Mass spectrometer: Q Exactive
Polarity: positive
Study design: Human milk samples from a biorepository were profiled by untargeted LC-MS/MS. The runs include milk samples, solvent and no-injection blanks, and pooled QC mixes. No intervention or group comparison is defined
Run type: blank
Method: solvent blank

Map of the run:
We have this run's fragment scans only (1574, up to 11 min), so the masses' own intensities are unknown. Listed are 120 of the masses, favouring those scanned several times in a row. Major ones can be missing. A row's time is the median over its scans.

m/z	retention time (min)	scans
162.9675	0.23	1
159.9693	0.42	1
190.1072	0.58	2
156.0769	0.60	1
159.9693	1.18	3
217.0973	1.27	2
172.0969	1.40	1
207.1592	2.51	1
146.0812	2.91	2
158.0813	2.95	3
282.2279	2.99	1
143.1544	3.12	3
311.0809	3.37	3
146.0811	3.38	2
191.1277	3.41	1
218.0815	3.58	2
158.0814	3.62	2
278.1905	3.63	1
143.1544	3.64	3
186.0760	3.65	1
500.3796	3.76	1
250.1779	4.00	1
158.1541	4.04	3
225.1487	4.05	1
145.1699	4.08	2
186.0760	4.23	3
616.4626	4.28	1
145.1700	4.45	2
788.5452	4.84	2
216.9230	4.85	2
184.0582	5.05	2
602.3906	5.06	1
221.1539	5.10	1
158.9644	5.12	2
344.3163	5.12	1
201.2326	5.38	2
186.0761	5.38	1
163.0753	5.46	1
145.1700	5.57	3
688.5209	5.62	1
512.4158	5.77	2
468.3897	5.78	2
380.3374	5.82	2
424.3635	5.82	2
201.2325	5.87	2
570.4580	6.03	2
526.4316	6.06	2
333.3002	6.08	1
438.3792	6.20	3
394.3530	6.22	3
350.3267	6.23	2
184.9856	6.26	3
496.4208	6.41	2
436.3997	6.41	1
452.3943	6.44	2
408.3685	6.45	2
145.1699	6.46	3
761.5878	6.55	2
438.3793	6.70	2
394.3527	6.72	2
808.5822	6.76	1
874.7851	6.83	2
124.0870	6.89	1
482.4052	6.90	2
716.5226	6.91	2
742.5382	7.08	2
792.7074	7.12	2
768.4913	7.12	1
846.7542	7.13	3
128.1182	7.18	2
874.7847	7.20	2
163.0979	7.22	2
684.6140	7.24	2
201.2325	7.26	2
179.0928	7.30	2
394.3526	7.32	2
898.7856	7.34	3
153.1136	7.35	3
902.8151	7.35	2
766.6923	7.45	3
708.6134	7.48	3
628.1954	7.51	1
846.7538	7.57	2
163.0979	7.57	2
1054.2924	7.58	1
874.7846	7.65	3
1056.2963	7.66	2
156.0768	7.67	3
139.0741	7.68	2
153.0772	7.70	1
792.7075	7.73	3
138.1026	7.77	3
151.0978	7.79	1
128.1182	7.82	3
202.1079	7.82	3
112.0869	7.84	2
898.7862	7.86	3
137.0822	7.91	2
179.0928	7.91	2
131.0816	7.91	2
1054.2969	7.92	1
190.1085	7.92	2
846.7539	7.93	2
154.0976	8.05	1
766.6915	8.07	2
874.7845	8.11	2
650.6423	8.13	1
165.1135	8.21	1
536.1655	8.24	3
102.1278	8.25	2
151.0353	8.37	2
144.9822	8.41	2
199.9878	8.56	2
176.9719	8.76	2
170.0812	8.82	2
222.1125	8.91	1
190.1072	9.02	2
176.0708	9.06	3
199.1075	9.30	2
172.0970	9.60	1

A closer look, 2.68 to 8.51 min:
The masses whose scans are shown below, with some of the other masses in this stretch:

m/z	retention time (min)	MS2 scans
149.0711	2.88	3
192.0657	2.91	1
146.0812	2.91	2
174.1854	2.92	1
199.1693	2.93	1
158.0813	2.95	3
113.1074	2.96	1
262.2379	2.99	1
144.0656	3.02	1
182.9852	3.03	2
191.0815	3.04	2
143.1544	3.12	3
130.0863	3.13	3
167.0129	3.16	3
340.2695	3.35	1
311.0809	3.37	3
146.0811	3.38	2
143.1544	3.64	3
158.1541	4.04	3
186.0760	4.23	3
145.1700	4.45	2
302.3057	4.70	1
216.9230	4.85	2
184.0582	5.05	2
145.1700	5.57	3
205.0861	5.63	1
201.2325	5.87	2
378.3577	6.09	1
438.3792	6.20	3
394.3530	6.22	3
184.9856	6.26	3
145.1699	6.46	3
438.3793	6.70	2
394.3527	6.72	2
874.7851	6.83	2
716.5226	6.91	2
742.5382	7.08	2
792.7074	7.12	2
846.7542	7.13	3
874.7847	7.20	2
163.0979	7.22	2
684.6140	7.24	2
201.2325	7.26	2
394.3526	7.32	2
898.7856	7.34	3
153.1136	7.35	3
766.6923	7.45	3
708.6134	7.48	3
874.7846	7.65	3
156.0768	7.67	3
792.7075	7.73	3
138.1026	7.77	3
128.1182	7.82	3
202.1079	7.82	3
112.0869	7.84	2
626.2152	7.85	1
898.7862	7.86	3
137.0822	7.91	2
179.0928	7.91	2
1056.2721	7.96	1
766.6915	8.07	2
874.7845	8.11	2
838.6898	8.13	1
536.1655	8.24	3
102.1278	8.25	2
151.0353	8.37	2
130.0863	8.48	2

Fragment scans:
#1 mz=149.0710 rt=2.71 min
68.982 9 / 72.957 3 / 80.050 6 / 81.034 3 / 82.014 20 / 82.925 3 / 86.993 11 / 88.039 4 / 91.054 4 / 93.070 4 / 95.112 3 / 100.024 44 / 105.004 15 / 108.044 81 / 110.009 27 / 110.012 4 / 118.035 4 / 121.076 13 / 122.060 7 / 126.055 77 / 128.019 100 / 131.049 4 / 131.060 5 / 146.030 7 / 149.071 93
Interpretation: Tentative composition C8H9N2O+. This scan alone may not settle the call. Much of the strong signal is not assigned to this ion.

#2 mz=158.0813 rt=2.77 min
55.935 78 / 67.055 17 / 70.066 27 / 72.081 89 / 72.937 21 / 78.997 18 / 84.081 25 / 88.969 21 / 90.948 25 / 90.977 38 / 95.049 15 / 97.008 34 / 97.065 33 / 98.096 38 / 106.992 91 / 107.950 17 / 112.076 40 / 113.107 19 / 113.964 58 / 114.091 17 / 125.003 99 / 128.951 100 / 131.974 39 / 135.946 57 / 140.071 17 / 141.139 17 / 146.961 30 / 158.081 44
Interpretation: C7H12NO3+; most likely C7H11NO3 as [M+H]+. No structure assigned. Much of the strong signal is not assigned to this ion.

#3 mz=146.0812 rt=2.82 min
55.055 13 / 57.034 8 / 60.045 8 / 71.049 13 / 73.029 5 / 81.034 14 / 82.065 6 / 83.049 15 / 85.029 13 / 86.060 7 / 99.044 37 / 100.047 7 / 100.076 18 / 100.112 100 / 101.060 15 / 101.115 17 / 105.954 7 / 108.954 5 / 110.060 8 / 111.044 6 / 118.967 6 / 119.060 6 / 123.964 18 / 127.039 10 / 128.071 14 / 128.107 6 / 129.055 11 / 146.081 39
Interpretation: The ion is C6H12NO3+.
Candidates for C6H11NO3 [M+H]+, with the chance of each: 5-oxo-norleucine, CC(=O)CCC(N)C(=O)O, p=0.09 | 6-amino-2-oxohexanoic acid, NCCCCC(=O)C(=O)O, p=0.03 | something else, p=0.88
Assigned peaks: 55.055 = C4H7+ | 57.034 = C3H5O+ | 60.045 = C2H6NO+ | 71.049 = C4H7O+ | 73.029 = C3H5O2+ | 81.034 = C5H5O+ | 82.065 = C5H8N+ | 83.049 = C5H7O+ | 85.029 = C4H5O2+ | 86.060 = C4H8NO+ | 99.044 = C5H7O2+ | 100.076 = C5H10NO+ | 101.060 = C5H9O2+ | 110.060 = C6H8NO+ | 111.044 = C6H7O2+ | 128.071 = C6H10NO2+ | 129.055 = C6H9O3+ | 146.081 = precursor

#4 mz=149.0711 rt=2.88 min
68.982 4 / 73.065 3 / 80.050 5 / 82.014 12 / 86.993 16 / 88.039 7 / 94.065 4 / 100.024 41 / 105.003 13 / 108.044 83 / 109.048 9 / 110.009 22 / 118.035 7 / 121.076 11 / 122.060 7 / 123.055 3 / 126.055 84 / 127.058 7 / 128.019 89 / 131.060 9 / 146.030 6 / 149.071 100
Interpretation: Tentative composition C8H9N2O+. This scan alone may not settle the call. Much of the strong signal is not assigned to this ion.

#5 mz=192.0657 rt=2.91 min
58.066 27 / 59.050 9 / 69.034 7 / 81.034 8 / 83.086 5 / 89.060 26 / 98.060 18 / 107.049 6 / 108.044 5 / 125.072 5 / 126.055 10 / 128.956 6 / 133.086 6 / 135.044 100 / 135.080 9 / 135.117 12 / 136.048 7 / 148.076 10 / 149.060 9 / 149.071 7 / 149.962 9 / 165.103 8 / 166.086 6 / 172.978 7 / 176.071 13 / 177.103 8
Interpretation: Tentative composition C10H10NO3+.
Assigned peaks: 69.034 = C4H5O+ | 81.034 = C5H5O+ | 107.049 = C7H7O+ | 108.044 = C6H6NO+ | 126.055 = C6H8NO2+ | 135.044 = C8H7O2+ | 148.076 = C9H10NO+ | 149.060 = C9H9O2+

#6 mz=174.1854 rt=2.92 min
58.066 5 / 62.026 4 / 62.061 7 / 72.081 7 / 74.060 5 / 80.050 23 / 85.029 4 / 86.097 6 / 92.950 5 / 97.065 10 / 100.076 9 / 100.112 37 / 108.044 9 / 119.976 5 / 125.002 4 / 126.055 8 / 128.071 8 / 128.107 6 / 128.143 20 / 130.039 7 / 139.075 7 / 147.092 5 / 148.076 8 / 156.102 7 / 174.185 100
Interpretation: C10H24NO+; most likely C10H23NO as [M+H]+. No structure assigned.

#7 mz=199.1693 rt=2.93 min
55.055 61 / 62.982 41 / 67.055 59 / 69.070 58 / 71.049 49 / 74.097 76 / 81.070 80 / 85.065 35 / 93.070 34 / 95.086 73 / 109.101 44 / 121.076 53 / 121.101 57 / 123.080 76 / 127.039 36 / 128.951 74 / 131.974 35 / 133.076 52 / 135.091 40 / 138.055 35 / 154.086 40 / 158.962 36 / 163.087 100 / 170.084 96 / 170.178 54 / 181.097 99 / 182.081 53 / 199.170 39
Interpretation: C12H23O2+; most likely C12H22O2 as [M+H]+. No structure assigned.

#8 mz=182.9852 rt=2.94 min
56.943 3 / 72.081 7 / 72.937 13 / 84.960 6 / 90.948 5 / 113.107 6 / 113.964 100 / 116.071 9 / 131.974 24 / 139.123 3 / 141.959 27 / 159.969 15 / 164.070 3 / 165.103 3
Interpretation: Likely inorganic or metal-containing ion.

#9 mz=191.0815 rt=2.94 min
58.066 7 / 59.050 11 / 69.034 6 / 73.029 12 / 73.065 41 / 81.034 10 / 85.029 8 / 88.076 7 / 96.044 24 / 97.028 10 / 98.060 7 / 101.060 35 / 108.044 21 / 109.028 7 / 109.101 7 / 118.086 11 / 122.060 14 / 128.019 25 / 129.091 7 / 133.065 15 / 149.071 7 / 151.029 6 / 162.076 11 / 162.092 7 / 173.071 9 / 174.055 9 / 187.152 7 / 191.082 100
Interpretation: The ion is C10H11N2O2+.
Assigned peaks: 59.050 = C3H7O+ | 69.034 = C4H5O+ | 73.029 = C3H5O2+ | 81.034 = C5H5O+ | 85.029 = C4H5O2+ | 96.044 = C5H6NO+ | 97.028 = C5H5O2+ | 98.060 = C5H8NO+ | 108.044 = C6H6NO+ | 109.028 = C6H5O2+ | 122.060 = C7H8NO+ | 133.065 = C9H9O+ | 149.071 = C8H9N2O+ | 173.071 = C10H9N2O+ | 174.055 = C10H8NO2+ | 191.082 = precursor

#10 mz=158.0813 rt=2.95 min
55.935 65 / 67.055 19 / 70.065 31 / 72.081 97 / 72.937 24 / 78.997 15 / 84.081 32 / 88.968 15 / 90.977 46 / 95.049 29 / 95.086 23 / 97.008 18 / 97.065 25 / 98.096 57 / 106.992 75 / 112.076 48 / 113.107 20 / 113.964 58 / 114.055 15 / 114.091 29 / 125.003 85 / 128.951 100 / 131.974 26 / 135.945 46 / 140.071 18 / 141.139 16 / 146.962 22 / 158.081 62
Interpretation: C7H12NO3+; most likely C7H11NO3 as [M+H]+. No structure assigned. Much of the strong signal is not assigned to this ion.

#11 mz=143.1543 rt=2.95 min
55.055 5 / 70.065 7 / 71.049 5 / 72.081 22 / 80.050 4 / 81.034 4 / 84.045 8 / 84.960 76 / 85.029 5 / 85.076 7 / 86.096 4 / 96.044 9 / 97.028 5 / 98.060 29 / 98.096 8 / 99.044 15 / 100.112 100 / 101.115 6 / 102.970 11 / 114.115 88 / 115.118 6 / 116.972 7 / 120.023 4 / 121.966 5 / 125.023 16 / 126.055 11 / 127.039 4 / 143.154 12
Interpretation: C8H19N2+; most likely C8H18N2 as [M+H]+. No structure assigned.
Assigned peaks: 55.055 = C4H7+ | 70.065 = C4H8N+ | 72.081 = C4H10N+ | 85.076 = C4H9N2+ | 98.096 = C6H12N+ | 100.112 = C6H14N+ | 143.154 = precursor

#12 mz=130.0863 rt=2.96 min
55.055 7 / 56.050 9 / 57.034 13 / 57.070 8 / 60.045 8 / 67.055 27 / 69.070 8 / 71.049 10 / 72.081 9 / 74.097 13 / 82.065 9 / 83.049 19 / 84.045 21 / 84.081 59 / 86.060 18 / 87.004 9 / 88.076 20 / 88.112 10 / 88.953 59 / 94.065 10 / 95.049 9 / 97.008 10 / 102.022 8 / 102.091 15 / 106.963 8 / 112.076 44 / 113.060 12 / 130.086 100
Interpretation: C6H12NO2+; most likely C6H11NO2 as [M+H]+. No structure assigned.
Assigned peaks: 55.055 = C4H7+ | 56.050 = C3H6N+ | 57.034 = C3H5O+ | 57.070 = C4H9+ | 60.045 = C2H6NO+ | 67.055 = C5H7+ | 69.070 = C5H9+ | 71.049 = C4H7O+ | 72.081 = C4H10N+ | 74.097 = C4H12N+ | 82.065 = C5H8N+ | 83.049 = C5H7O+ | 84.045 = C4H6NO+ | 84.081 = C5H10N+ | 86.060 = C4H8NO+ | 88.076 = C4H10NO+ | 94.065 = C6H8N+ | 95.049 = C6H7O+ | 102.091 = C5H12NO+ | 112.076 = C6H10NO+ | 113.060 = C6H9O2+ | 130.086 = precursor

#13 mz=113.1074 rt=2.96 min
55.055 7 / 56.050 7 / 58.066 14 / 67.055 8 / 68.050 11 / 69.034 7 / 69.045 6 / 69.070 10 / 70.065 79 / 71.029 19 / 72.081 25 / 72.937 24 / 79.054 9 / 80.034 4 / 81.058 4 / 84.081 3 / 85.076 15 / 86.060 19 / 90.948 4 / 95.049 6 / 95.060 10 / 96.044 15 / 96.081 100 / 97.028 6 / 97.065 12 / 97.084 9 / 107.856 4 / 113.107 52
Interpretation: C6H13N2+; most likely C6H12N2 as [M+H]+. No structure assigned.
Assigned peaks: 55.055 = C4H7+ | 56.050 = C3H6N+ | 58.066 = C3H8N+ | 67.055 = C5H7+ | 68.050 = C4H6N+ | 69.045 = C3H5N2+ | 69.070 = C5H9+ | 70.065 = C4H8N+ | 72.081 = C4H10N+ | 85.076 = C4H9N2+ | 96.081 = C6H10N+ | 113.107 = precursor

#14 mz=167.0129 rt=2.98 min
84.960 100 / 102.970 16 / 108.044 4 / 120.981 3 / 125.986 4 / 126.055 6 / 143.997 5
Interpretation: Likely calcium adduct ion: CaC5H7N2O2+.

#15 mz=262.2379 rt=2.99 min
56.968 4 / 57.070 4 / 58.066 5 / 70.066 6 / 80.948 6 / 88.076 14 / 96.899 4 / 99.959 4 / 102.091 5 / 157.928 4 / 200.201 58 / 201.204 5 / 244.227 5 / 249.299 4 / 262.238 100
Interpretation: [M+H]+ of C14H31NO3; best candidate, uncertain: 2-[2-(2-hydroxyethoxy)ethyl-octylamino]ethanol, CCCCCCCCN(CCO)CCOCCO. Likely class: Organonitrogen compounds.
Candidates for C14H31NO3 [M+H]+, with the chance of each: 2-[2-(2-hydroxyethoxy)ethyl-octylamino]ethanol, CCCCCCCCN(CCO)CCOCCO, p=0.68 | something else, p=0.32
Assigned peaks: 57.070 = C4H9+ | 58.066 = C3H8N+ | 70.066 = C4H8N+ | 88.076 = C4H10NO+ | 102.091 = C5H12NO+ | 200.201 = C12H26NO+ | 244.227 = C14H30NO2+ | 262.238 = precursor

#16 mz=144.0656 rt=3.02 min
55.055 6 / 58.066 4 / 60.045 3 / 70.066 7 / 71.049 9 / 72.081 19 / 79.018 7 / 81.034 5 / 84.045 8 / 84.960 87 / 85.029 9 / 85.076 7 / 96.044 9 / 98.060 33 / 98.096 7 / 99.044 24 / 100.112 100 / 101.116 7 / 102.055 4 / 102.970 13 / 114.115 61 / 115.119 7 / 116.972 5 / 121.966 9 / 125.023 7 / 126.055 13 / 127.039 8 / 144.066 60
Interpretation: The ion is C6H10NO3+. This scan alone may not settle the call. Much of the strong signal is not assigned to this ion.

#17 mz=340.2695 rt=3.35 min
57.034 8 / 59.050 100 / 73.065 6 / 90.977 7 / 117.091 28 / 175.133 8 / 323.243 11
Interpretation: C16H38NO6+; most likely C16H34O6 as [M+NH4]+. No structure assigned. Likely class: Organooxygen compounds.
Candidates for C16H34O6 [M+NH4]+, with the chance of each: COCC(C)OCC(C)OCC(C)OCC(C)OCC(C)O, p=0.10 | COC(C)COC(C)COC(C)COC(C)COC(C)CO, p=0.10 | something else, p=0.80
Assigned peaks: 57.034 = C3H5O+ | 59.050 = C3H7O+ | 73.065 = C4H9O+ | 117.091 = C6H13O2+ | 175.133 = C9H19O3+ | 323.243 = C16H35O6+

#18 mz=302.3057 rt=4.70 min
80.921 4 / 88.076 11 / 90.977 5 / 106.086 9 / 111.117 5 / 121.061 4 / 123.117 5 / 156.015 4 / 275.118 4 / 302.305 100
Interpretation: The ion is C18H40NO2+.
Assigned peaks: 88.076 = C4H10NO+ | 106.086 = C4H12NO2+ | 111.117 = C8H15+ | 123.117 = C9H15+ | 302.305 = precursor

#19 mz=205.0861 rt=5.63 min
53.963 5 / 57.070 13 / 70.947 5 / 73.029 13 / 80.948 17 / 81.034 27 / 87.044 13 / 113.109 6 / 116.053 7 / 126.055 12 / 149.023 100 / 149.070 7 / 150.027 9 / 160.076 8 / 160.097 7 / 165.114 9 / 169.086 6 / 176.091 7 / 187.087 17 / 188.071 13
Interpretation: The ion is C12H13O3+.
Candidates for C12H14O4 [M+H-H2O]+, with the chance of each: Diethyl phthalate, CCOC(=O)c1ccccc1C(=O)OCC, p=0.25 | Monobutyl phthalate, CCCCOC(=O)c1ccccc1C(=O)O, p=0.07 | something else, p=0.68
Assigned peaks: 57.070 = C4H9+ | 73.029 = C3H5O2+ | 81.034 = C5H5O+ | 87.044 = C4H7O2+ | 149.023 = C8H5O3+

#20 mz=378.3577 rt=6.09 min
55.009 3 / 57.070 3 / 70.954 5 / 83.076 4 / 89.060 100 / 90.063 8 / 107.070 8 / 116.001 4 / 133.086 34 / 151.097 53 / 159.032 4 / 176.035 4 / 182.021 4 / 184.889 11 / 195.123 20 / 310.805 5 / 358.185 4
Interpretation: C21H48NO4+; most likely C21H44O4 as [M+NH4]+. No structure assigned. Likely class: Organooxygen compounds.
Candidates for C21H44O4 [M+NH4]+, with the chance of each: 2-[2-(2-pentadecoxyethoxy)ethoxy]ethanol, CCCCCCCCCCCCCCCOCCOCCOCCO, p=0.48 | something else, p=0.52
Assigned peaks: 107.070 = C4H11O3+ | 151.097 = C6H15O4+

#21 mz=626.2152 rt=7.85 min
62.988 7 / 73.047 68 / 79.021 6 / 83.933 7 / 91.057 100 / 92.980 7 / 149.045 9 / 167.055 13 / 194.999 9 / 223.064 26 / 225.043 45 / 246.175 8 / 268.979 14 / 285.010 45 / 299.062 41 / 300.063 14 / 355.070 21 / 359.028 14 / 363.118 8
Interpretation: Likely siloxane background ion.

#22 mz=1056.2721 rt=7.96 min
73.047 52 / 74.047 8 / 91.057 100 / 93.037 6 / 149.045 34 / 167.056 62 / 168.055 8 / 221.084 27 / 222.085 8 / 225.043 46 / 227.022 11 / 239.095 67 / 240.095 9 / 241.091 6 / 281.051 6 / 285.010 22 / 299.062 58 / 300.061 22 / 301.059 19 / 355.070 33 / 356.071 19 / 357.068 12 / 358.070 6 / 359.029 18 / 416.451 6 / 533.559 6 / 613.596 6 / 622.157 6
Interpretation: Likely siloxane background ion.

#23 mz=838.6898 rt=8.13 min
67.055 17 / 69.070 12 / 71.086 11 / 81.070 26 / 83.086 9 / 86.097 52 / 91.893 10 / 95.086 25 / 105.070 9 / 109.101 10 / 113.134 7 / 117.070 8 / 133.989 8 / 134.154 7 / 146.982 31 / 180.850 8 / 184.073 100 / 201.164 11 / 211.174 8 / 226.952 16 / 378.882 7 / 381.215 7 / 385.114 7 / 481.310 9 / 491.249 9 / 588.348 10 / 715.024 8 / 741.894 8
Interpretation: By mass alone: 117.070 C9H9+, 109.101 C8H13+, 105.070 C8H9+, 95.086 C7H11+, 86.097 C5H12N+, 83.086 C6H11+, 81.070 C6H9+, 71.086 C5H11+, 69.070 C5H9+, 67.055 C5H7+. No formula scored well. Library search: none.

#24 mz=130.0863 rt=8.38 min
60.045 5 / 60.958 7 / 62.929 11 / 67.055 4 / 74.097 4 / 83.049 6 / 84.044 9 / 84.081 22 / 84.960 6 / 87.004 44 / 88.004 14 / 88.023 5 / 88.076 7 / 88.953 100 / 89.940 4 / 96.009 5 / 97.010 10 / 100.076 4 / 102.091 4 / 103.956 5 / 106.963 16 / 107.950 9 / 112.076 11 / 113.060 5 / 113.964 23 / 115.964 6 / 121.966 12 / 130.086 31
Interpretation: C6H12NO2+; most likely C6H11NO2 as [M+H]+. No structure assigned. Much of the strong signal is not assigned to this ion.

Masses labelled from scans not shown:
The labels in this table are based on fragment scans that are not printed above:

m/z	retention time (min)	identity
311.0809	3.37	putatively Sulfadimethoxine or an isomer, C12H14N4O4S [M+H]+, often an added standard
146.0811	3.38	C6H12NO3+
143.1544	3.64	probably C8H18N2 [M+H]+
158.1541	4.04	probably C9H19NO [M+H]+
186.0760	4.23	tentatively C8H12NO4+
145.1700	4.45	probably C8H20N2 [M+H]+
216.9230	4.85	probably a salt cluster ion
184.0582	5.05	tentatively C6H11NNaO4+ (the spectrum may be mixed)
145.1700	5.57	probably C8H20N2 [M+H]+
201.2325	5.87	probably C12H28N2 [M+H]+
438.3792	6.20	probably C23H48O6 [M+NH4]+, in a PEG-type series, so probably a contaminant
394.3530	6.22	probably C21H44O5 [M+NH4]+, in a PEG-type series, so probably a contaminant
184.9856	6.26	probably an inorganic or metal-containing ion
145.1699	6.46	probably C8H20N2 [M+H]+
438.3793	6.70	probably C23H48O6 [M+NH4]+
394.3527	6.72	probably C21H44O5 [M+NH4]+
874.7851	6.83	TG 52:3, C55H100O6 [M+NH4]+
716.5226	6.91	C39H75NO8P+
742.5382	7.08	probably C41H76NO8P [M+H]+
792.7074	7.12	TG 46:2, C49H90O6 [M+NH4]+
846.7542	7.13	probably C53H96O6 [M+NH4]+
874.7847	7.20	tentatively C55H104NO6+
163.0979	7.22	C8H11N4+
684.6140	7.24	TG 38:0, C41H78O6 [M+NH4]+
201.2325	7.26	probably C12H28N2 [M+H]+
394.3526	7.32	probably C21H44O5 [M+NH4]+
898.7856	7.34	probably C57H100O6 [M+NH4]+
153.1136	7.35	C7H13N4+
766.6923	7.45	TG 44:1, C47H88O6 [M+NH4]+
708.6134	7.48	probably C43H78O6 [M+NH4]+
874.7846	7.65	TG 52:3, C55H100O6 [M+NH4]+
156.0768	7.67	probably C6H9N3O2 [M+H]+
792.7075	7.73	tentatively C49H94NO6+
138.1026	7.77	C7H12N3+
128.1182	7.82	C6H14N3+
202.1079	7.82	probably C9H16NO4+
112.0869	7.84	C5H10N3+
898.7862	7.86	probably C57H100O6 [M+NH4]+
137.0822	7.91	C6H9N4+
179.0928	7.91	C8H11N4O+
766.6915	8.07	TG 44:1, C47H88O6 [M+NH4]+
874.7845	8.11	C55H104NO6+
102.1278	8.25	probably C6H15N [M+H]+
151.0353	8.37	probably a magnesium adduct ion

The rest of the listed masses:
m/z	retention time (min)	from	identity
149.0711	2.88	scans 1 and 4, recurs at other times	tentatively C8H9N2O+ (the spectrum may be mixed) (perhaps background, or a peak's tail)
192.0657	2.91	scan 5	tentatively C10H10NO3+
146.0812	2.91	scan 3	C6H12NO3+
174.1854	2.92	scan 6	probably C10H23NO [M+H]+
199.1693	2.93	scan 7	probably C12H22O2 [M+H]+
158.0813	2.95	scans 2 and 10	probably C7H11NO3 [M+H]+ (the spectrum may be mixed)
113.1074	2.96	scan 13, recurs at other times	probably C6H12N2 [M+H]+ (perhaps background, or a peak's tail)
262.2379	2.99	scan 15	tentatively 2-[2-(2-hydroxyethoxy)ethyl-octylamino]ethanol, C14H31NO3 [M+H]+, usually a lab contaminant
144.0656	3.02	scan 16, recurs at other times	probably C6H10NO3+ (the spectrum may be mixed) (perhaps background, or a peak's tail)
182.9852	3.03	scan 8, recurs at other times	probably an inorganic or metal-containing ion (perhaps background, or a peak's tail)
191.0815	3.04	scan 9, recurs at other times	C10H11N2O2+ (perhaps background, or a peak's tail)
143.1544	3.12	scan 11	probably C8H18N2 [M+H]+
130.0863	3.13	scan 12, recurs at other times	probably C6H11NO2 [M+H]+ (perhaps background, or a peak's tail)
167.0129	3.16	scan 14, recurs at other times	probably a calcium adduct ion (perhaps background, or a peak's tail)
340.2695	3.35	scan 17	probably C16H34O6 [M+NH4]+
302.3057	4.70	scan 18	C18H40NO2+
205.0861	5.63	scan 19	C12H13O3+
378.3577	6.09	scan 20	probably C21H44O4 [M+NH4]+
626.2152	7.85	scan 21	probably a siloxane background ion
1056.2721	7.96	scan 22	probably a siloxane background ion
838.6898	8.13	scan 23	unknown
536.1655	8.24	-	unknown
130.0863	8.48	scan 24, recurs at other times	probably C6H11NO2 [M+H]+ (the spectrum may be mixed) (perhaps background, or a peak's tail)